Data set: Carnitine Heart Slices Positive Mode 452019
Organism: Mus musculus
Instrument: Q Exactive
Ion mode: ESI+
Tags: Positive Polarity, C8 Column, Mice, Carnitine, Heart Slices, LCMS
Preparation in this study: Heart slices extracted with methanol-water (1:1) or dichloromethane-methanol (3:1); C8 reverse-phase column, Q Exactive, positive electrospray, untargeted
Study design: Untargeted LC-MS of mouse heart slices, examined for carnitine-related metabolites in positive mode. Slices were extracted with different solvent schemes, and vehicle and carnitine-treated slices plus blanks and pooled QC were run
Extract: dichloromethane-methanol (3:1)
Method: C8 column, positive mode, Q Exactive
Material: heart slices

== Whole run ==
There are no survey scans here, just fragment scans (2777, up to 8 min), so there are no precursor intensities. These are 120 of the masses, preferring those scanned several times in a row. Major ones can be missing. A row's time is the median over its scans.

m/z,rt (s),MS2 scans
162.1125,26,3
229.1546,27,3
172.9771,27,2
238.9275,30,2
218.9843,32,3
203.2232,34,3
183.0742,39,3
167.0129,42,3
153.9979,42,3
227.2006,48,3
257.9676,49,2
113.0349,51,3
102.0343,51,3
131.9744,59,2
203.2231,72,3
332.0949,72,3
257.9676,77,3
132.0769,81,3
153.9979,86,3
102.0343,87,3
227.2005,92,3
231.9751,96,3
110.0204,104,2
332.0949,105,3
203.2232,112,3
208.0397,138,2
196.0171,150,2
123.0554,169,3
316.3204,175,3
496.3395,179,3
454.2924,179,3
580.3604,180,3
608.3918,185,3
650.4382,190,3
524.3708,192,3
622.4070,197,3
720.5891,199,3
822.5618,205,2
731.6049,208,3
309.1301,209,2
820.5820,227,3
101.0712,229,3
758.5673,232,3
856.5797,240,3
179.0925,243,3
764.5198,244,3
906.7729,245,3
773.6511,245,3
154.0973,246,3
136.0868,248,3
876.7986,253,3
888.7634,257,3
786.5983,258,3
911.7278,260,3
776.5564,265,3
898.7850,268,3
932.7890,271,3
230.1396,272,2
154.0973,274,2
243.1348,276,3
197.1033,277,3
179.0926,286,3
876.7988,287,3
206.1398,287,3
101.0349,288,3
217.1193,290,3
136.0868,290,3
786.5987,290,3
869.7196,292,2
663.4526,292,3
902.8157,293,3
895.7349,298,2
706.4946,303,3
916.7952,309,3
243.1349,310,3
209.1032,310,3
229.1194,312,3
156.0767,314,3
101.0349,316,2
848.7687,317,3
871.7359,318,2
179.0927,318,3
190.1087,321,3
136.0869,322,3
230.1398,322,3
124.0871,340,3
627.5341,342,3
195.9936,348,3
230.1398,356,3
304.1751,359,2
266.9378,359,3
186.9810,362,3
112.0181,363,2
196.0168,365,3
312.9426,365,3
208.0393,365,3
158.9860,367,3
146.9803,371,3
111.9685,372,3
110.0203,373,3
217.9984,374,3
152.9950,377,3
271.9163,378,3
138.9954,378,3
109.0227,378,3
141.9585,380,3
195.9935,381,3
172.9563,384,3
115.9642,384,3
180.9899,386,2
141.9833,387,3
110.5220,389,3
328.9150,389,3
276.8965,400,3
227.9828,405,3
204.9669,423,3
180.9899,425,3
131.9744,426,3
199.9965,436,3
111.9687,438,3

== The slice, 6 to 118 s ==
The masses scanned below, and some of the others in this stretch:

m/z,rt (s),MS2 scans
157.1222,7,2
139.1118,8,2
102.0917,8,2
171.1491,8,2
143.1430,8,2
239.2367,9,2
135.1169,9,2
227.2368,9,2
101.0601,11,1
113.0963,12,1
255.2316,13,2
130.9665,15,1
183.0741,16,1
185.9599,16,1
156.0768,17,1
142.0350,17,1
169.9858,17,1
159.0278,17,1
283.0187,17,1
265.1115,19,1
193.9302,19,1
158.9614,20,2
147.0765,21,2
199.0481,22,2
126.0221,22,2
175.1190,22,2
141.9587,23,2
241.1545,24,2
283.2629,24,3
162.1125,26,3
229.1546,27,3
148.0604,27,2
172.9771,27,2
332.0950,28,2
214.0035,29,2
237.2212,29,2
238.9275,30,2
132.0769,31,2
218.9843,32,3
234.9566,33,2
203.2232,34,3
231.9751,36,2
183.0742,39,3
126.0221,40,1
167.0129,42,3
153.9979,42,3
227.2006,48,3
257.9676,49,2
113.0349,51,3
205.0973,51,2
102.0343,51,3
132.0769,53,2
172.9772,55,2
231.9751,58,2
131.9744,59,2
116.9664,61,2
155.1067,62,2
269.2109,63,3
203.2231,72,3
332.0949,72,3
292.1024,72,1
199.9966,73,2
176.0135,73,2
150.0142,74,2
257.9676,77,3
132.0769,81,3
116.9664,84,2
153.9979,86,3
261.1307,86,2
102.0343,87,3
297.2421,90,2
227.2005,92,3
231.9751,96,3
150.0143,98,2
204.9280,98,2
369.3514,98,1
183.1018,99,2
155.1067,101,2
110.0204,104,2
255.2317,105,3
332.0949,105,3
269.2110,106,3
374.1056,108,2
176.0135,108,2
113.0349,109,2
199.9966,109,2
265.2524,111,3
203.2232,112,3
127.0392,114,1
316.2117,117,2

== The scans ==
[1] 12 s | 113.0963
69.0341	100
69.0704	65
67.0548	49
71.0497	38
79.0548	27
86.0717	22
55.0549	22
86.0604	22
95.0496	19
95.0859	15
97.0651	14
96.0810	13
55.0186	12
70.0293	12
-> Likely formula C7H12O ([M+H]+, ion C7H13O+). (p = 0.88).
Assigned peaks: 97.0651: C6H9O+; 95.0859: C7H11+; 79.0548: C6H7+; 71.0497: C4H7O+; 69.0704: C5H9+; 69.0341: C4H5O+; 67.0548: C5H7+; 55.0549: C4H7+; 55.0186: C3H3O+

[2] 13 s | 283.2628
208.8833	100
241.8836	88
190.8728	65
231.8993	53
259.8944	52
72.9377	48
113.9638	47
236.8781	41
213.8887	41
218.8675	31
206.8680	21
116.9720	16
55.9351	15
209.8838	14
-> Reads as inorganic or metal-containing ion. (p = 0.80)

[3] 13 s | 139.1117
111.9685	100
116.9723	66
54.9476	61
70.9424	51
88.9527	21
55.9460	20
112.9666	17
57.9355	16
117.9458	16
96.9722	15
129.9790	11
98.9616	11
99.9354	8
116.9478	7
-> Reads as inorganic or metal-containing ion. (p = 0.80)

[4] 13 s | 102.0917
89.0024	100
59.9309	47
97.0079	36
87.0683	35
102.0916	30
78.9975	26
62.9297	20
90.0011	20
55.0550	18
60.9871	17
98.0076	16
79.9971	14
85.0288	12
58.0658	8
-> Tentative composition C5H12NO+. Much of the strong signal is not assigned to this ion.

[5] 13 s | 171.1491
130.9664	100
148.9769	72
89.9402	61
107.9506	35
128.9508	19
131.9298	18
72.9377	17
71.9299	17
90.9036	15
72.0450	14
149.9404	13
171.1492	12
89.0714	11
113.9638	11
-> Tentative composition C9H19N2O+. A better scan would help confirm this. Much of the strong signal is not assigned to this ion.

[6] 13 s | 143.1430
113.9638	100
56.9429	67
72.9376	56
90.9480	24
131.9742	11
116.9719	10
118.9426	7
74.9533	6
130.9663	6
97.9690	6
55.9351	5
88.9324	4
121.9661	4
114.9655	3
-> Reads as inorganic or metal-containing ion. (p = 0.80)

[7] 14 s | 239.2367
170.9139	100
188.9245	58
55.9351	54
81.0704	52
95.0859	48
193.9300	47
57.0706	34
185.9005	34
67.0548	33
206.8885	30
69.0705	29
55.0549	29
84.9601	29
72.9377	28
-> Tentative composition C16H31O+. Much of the strong signal is not assigned to this ion.

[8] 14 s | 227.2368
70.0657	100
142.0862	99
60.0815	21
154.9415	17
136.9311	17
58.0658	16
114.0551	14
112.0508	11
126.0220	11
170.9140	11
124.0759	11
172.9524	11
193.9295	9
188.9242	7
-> Not annotated.

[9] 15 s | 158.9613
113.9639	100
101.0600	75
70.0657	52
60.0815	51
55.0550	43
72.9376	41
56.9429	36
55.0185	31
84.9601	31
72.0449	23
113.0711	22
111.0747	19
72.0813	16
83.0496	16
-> Reads as salt cluster ion. A better scan would help confirm this. (p = 0.78)

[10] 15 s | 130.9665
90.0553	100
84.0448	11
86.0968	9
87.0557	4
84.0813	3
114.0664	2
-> Likely iron adduct ion: FeC2H5NO2+. A better scan would help confirm this. (p = 0.95)

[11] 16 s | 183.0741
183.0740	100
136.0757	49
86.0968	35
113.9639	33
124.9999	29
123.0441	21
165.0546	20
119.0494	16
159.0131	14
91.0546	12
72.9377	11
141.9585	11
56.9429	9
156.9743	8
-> Reads as inorganic or metal-containing ion. A better scan would help confirm this. (p = 0.78)

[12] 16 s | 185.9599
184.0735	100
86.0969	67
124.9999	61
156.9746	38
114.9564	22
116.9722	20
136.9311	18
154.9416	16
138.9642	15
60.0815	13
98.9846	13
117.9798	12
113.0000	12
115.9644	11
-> Reads as inorganic or metal-containing ion. (p = 0.80)

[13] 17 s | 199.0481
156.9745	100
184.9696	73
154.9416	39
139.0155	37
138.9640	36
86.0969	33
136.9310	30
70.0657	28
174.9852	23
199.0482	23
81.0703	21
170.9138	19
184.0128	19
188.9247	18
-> Not annotated.

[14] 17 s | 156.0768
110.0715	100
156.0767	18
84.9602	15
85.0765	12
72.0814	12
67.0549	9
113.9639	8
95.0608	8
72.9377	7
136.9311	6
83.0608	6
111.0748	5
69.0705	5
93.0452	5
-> [M+H]+ of C6H9N3O2; best candidate, uncertain: histidine, NC(Cc1c[nH]cn1)C(=O)O. (p = 0.52).
Structure candidates for C6H9N3O2 [M+H]+, most likely first: 52% histidine, NC(Cc1c[nH]cn1)C(=O)O; 48% not listed
Assigned peaks: 156.0767: C6H10N3O2+ precursor; 110.0715: C5H8N3+; 95.0608: C5H7N2+; 93.0452: C5H5N2+; 85.0765: C4H9N2+; 83.0608: C4H7N2+; 72.0814: C4H10N+; 69.0705: C5H9+; 67.0549: C5H7+

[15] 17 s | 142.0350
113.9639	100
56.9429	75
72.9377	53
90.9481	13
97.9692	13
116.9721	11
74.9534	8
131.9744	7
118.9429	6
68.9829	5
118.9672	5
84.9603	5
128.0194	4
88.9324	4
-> Reads as inorganic or metal-containing ion. (p = 0.80)

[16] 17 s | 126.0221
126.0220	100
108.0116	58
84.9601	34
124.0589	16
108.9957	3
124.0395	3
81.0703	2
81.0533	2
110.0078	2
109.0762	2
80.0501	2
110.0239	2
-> Taurine, NCCS(=O)(=O)O; C2H7NO3S, [M+H]+. No standard was run. (p = 0.92).
Structure candidates for C2H7NO3S [M+H]+, most likely first: 92% Taurine, NCCS(=O)(=O)O; 8% not listed
Assigned peaks: 126.0220: C2H8NO3S+ precursor; 108.9957: C2H5O3S+; 108.0116: C2H6NO2S+

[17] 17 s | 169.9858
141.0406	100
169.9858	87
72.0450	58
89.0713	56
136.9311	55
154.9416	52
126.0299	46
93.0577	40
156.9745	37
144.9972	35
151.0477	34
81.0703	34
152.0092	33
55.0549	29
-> Comes out with scan 16, and together they fit one molecule, C2H7NO3S, as [M+H]+ there and [M+2Na-H]+ here. Without that clue: Unassigned.

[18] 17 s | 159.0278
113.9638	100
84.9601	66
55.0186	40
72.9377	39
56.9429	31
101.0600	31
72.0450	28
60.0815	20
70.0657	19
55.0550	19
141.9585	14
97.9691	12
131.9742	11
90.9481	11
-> Tentative composition C5H4N4NaO+. Another ion of the same compound would help confirm this. Much of the strong signal is not assigned to this ion.

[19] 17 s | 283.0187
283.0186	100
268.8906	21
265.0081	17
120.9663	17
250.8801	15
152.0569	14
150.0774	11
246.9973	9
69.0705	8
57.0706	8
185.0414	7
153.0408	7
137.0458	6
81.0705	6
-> Likely formula C6H13O9P ([M+Na]+, ion C6H13NaO9P+).

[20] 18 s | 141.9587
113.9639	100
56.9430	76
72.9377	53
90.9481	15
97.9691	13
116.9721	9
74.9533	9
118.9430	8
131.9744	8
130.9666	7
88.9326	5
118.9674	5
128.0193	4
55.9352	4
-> Reads as inorganic or metal-containing ion. (p = 0.80)

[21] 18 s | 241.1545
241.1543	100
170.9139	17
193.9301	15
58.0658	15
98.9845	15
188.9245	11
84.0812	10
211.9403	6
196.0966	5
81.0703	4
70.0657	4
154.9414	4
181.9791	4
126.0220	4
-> Tentative composition C12H21N2O3+. A better scan would help confirm this.

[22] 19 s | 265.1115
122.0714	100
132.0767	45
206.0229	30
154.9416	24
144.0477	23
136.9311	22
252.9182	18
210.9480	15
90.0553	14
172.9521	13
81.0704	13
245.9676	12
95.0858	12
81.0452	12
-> Composition C12H17N4OS+; not identified further. Much of the strong signal is not assigned to this ion.

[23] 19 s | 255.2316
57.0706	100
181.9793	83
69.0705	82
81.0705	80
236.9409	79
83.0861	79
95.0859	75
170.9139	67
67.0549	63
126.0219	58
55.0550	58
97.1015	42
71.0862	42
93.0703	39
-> Small ions: 97.1015 C7H13+, 95.0859 C7H11+, 83.0861 C6H11+, 81.0705 C6H9+, 71.0862 C5H11+, 69.0705 C5H9+, 67.0549 C5H7+, 57.0706 C4H9+, 55.0550 C4H7+.

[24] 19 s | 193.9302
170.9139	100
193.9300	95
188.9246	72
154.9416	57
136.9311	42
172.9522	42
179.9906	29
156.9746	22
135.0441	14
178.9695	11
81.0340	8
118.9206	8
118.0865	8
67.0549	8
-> Likely iron adduct ion: FeC3H5NO3Cl+. A better scan would help confirm this. (p = 0.80)

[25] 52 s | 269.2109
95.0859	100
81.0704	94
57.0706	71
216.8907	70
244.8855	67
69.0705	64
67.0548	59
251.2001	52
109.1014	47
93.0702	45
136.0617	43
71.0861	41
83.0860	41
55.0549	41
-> Level 3: related to FA 16:1, with +O -H2 (+13.9793 Da). That gives C16H28O3 ([M+H]+). The link is tentative.
Assigned peaks: 109.1014: C8H13+; 95.0859: C7H11+; 93.0702: C7H9+; 83.0860: C6H11+; 81.0704: C6H9+; 71.0861: C5H11+; 69.0705: C5H9+; 67.0548: C5H7+; 57.0706: C4H9+; 55.0549: C4H7+

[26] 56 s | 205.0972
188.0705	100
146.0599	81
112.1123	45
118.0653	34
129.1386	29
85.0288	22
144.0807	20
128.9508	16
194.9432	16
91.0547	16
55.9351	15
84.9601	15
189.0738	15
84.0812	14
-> Composition C11H13N2O2+; not identified further. (p = 1.00).
Structure candidates for C11H12N2O2 [M+H]+, most likely first: 45% Tryptophan, NC(Cc1c[nH]c2ccccc12)C(=O)O; 55% not listed
Assigned peaks: 188.0705: C11H10NO2+; 146.0599: C9H8NO+; 144.0807: C10H10N+; 118.0653: C8H8N+; 91.0547: C7H7+; 85.0288: C4H5O2+; 84.0812: C5H10N+

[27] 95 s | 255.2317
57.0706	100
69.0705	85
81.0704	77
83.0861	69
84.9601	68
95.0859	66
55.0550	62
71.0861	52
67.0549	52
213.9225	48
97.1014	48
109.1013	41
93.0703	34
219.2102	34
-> Composition C16H31O2+; not identified further. (p = 1.00).
Assigned peaks: 109.1013: C8H13+; 97.1014: C7H13+; 95.0859: C7H11+; 93.0703: C7H9+; 83.0861: C6H11+; 81.0704: C6H9+; 71.0861: C5H11+; 69.0705: C5H9+; 67.0549: C5H7+; 57.0706: C4H9+; 55.0550: C4H7+

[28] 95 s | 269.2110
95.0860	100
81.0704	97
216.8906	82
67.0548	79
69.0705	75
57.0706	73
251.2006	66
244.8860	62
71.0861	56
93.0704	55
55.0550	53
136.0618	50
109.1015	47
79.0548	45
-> Composition C16H29O3+; not identified further. (p = 0.97).
Assigned peaks: 251.2006: C16H27O2+; 109.1015: C8H13+; 95.0860: C7H11+; 93.0704: C7H9+; 81.0704: C6H9+; 79.0548: C6H7+; 71.0861: C5H11+; 69.0705: C5H9+; 67.0548: C5H7+; 57.0706: C4H9+; 55.0550: C4H7+

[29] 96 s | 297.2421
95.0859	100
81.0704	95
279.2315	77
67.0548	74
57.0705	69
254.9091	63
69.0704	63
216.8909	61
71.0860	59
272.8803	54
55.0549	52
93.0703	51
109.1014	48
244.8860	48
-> Composition C18H33O3+; not identified further. (p = 1.00).
Assigned peaks: 279.2315: C18H31O2+; 109.1014: C8H13+; 95.0859: C7H11+; 93.0703: C7H9+; 81.0704: C6H9+; 71.0860: C5H11+; 69.0704: C5H9+; 67.0548: C5H7+; 57.0705: C4H9+; 55.0549: C4H7+

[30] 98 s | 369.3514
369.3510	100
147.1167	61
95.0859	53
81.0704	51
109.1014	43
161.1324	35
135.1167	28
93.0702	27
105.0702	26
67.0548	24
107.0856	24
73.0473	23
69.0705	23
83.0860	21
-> Composition C27H45+; not identified further. (p = 1.00). Class: Steroids and steroid derivatives.
Structure candidates, most likely first: 18% Cholestan-3-One, CC(C)CCCC(C)C1CCC2C3CCC4CC(=O)CCC4(C)C3CCC12C as [M+H-H2O]+; 7% 5-beta-cholestan-3-beta,6-beta-diol, CC(C)CCCC(C)C1CCC2C3CC(O)C4CC(O)CCC4(C)C3CCC12C as [M+H-2H2O]+; 6% 5beta-cholestane-3alpha,7alpha-diol, CC(C)CCCC(C)C1CCC2C3C(O)CC4CC(O)CCC4(C)C3CCC12C as [M+H-2H2O]+; 6% 5alpha-Hydroxycholesterol, CC(C)CCCC(C)C1CCC2C3CCC4(O)CC(O)CCC4(C)C3CCC12C as [M+H-2H2O]+; 5% CC(C)CCCC(C)C1CCC2C3CCC4CC(O)CC(O)C4(C)C3CCC12C as [M+H-2H2O]+; 58% not listed
Assigned peaks: 369.3510: C27H45+ precursor; 161.1324: C12H17+; 147.1167: C11H15+; 135.1167: C10H15+; 109.1014: C8H13+; 107.0856: C8H11+; 105.0702: C8H9+; 95.0859: C7H11+; 93.0702: C7H9+; 83.0860: C6H11+; 81.0704: C6H9+; 69.0705: C5H9+; 67.0548: C5H7+

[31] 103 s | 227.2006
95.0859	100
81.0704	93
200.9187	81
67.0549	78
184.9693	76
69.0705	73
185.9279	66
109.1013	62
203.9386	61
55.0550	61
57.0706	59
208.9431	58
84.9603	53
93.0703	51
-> Likely formula C14H26O2 ([M+H]+, ion C14H27O2+). (p = 0.95).
Assigned peaks: 109.1013: C8H13+; 95.0859: C7H11+; 93.0703: C7H9+; 81.0704: C6H9+; 69.0705: C5H9+; 67.0549: C5H7+; 57.0706: C4H9+; 55.0550: C4H7+

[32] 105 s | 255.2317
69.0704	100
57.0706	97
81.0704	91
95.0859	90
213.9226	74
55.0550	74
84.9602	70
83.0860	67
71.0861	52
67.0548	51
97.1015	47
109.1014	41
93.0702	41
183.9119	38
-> Composition C16H31O2+; not identified further. (p = 1.00).
Assigned peaks: 109.1014: C8H13+; 97.1015: C7H13+; 95.0859: C7H11+; 93.0702: C7H9+; 83.0860: C6H11+; 81.0704: C6H9+; 71.0861: C5H11+; 69.0704: C5H9+; 67.0548: C5H7+; 57.0706: C4H9+; 55.0550: C4H7+

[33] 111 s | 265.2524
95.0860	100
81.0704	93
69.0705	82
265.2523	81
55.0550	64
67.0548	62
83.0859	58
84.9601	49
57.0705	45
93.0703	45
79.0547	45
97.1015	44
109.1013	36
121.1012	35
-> Composition C18H33O+; not identified further. (p = 1.00). Class: Fatty Acyls.
Assigned peaks: 265.2523: C18H33O+ precursor; 121.1012: C9H13+; 109.1013: C8H13+; 97.1015: C7H13+; 95.0860: C7H11+; 93.0703: C7H9+; 83.0859: C6H11+; 81.0704: C6H9+; 79.0547: C6H7+; 69.0705: C5H9+; 67.0548: C5H7+; 57.0705: C4H9+; 55.0550: C4H7+

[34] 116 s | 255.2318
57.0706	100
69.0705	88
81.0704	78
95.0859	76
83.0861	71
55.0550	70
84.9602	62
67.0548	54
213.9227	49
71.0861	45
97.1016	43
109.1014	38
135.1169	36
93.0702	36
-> Composition C16H31O2+; not identified further. (p = 1.00).
Assigned peaks: 135.1169: C10H15+; 109.1014: C8H13+; 97.1016: C7H13+; 95.0859: C7H11+; 93.0702: C7H9+; 83.0861: C6H11+; 81.0704: C6H9+; 71.0861: C5H11+; 69.0705: C5H9+; 67.0548: C5H7+; 57.0706: C4H9+; 55.0550: C4H7+

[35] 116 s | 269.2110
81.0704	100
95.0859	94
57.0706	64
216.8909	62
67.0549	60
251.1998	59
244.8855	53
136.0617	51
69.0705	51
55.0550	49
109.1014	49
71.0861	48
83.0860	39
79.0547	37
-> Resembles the [M+H-H2O]+ spectrum of FA 16:1 (m/z 237.2213); the precursor differs by +O2. Ion formula C16H29O3+. The scaffold is a hypothesis.
Assigned peaks: 109.1014: C8H13+; 95.0859: C7H11+; 83.0860: C6H11+; 81.0704: C6H9+; 79.0547: C6H7+; 71.0861: C5H11+; 69.0705: C5H9+; 67.0549: C5H7+; 57.0706: C4H9+; 55.0550: C4H7+

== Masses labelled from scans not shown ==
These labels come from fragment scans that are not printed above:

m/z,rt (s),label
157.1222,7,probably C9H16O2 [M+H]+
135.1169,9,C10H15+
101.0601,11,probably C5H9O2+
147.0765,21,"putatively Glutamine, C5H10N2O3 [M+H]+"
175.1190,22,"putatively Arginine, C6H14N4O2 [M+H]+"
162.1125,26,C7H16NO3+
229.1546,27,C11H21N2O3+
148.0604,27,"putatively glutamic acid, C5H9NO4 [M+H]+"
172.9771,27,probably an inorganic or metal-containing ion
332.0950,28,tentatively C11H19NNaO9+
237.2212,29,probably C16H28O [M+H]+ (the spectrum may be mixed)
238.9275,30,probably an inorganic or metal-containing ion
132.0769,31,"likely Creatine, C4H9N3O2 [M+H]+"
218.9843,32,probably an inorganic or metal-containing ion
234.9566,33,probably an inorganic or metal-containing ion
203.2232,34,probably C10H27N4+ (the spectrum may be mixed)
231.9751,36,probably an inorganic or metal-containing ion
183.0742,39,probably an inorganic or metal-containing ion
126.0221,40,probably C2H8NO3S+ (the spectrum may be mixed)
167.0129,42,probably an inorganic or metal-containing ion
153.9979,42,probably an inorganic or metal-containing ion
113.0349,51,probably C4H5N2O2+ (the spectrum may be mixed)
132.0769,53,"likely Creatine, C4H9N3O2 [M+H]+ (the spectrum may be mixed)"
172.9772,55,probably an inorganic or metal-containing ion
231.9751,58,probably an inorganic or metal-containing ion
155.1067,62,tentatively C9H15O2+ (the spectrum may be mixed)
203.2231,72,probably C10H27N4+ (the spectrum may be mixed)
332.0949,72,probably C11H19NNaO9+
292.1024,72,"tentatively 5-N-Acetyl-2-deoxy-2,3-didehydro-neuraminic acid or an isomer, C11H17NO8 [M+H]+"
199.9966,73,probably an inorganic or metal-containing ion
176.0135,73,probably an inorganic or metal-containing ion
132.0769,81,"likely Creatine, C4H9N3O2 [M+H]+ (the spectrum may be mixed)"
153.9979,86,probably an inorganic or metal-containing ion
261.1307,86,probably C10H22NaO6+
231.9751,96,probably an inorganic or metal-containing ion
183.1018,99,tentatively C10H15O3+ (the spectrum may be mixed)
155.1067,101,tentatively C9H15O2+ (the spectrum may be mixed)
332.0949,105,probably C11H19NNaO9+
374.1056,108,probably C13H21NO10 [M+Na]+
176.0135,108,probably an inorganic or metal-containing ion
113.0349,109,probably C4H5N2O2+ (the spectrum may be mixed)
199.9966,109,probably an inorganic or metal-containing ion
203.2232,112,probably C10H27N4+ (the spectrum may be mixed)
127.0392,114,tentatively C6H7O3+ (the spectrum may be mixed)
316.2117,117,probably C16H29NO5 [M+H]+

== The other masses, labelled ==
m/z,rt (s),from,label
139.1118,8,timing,probably [M+H-H2O]+ of the molecule that gives 157.1222 (C9H16O2)
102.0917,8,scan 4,tentatively C5H12NO+ (the spectrum may be mixed)
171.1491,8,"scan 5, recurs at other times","tentatively C9H19N2O+ (the spectrum may be mixed) (perhaps background, or a peak's tail)"
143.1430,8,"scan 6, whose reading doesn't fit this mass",unknown
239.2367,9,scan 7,tentatively C16H31O+ (the spectrum may be mixed)
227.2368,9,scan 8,unknown
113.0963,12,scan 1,probably C7H12O [M+H]+
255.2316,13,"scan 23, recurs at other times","unknown (perhaps background, or a peak's tail)"
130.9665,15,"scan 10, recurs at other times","probably an iron adduct ion (perhaps background, or a peak's tail)"
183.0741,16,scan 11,probably an inorganic or metal-containing ion
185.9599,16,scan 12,probably an inorganic or metal-containing ion
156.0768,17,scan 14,"tentatively histidine, C6H9N3O2 [M+H]+"
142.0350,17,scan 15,probably an inorganic or metal-containing ion
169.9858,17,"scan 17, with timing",probably [M+2Na-H]+ of the molecule that gives 126.0221 (Taurine)
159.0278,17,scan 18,tentatively C5H4N4NaO+ (the spectrum may be mixed)
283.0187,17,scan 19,probably C6H13O9P [M+Na]+
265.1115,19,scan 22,probably C12H17N4OS+ (the spectrum may be mixed)
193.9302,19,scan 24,probably an iron adduct ion
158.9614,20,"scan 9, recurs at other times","probably a salt cluster ion (perhaps background, or a peak's tail)"
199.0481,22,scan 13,unknown
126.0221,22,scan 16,"Taurine, C2H7NO3S [M+H]+"
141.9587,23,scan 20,probably an inorganic or metal-containing ion
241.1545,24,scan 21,tentatively C12H21N2O3+
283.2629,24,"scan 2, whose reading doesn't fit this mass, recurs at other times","unknown (perhaps background, or a peak's tail)"
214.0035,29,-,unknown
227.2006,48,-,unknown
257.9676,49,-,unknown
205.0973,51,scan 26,C11H13N2O2+
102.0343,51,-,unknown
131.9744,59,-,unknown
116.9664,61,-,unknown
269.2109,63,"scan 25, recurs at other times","probably C16H28O3 [M+H]+ (perhaps background, or a peak's tail)"
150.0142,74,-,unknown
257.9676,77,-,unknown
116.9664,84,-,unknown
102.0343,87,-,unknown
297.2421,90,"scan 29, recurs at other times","C18H33O3+ (perhaps background, or a peak's tail)"
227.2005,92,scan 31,probably C14H26O2 [M+H]+
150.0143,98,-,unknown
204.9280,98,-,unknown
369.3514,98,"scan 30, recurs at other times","C27H45+ (perhaps background, or a peak's tail)"
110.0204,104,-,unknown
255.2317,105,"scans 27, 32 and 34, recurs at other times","C16H31O2+ (perhaps background, or a peak's tail)"
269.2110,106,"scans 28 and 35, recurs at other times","C16H29O3+ (perhaps background, or a peak's tail)"
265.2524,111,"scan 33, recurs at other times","C18H33O+ (perhaps background, or a peak's tail)"

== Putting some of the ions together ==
- At 7 s, 2 masses probably come from one molecule, C9H16O2: 157.1222 [M+H]+ and 139.1118 [M+H-H2O]+.
- At 22 s, 2 masses probably come from one molecule, Taurine (C2H7NO3S): 126.0221 [M+H]+ and 169.9858 [M+2Na-H]+.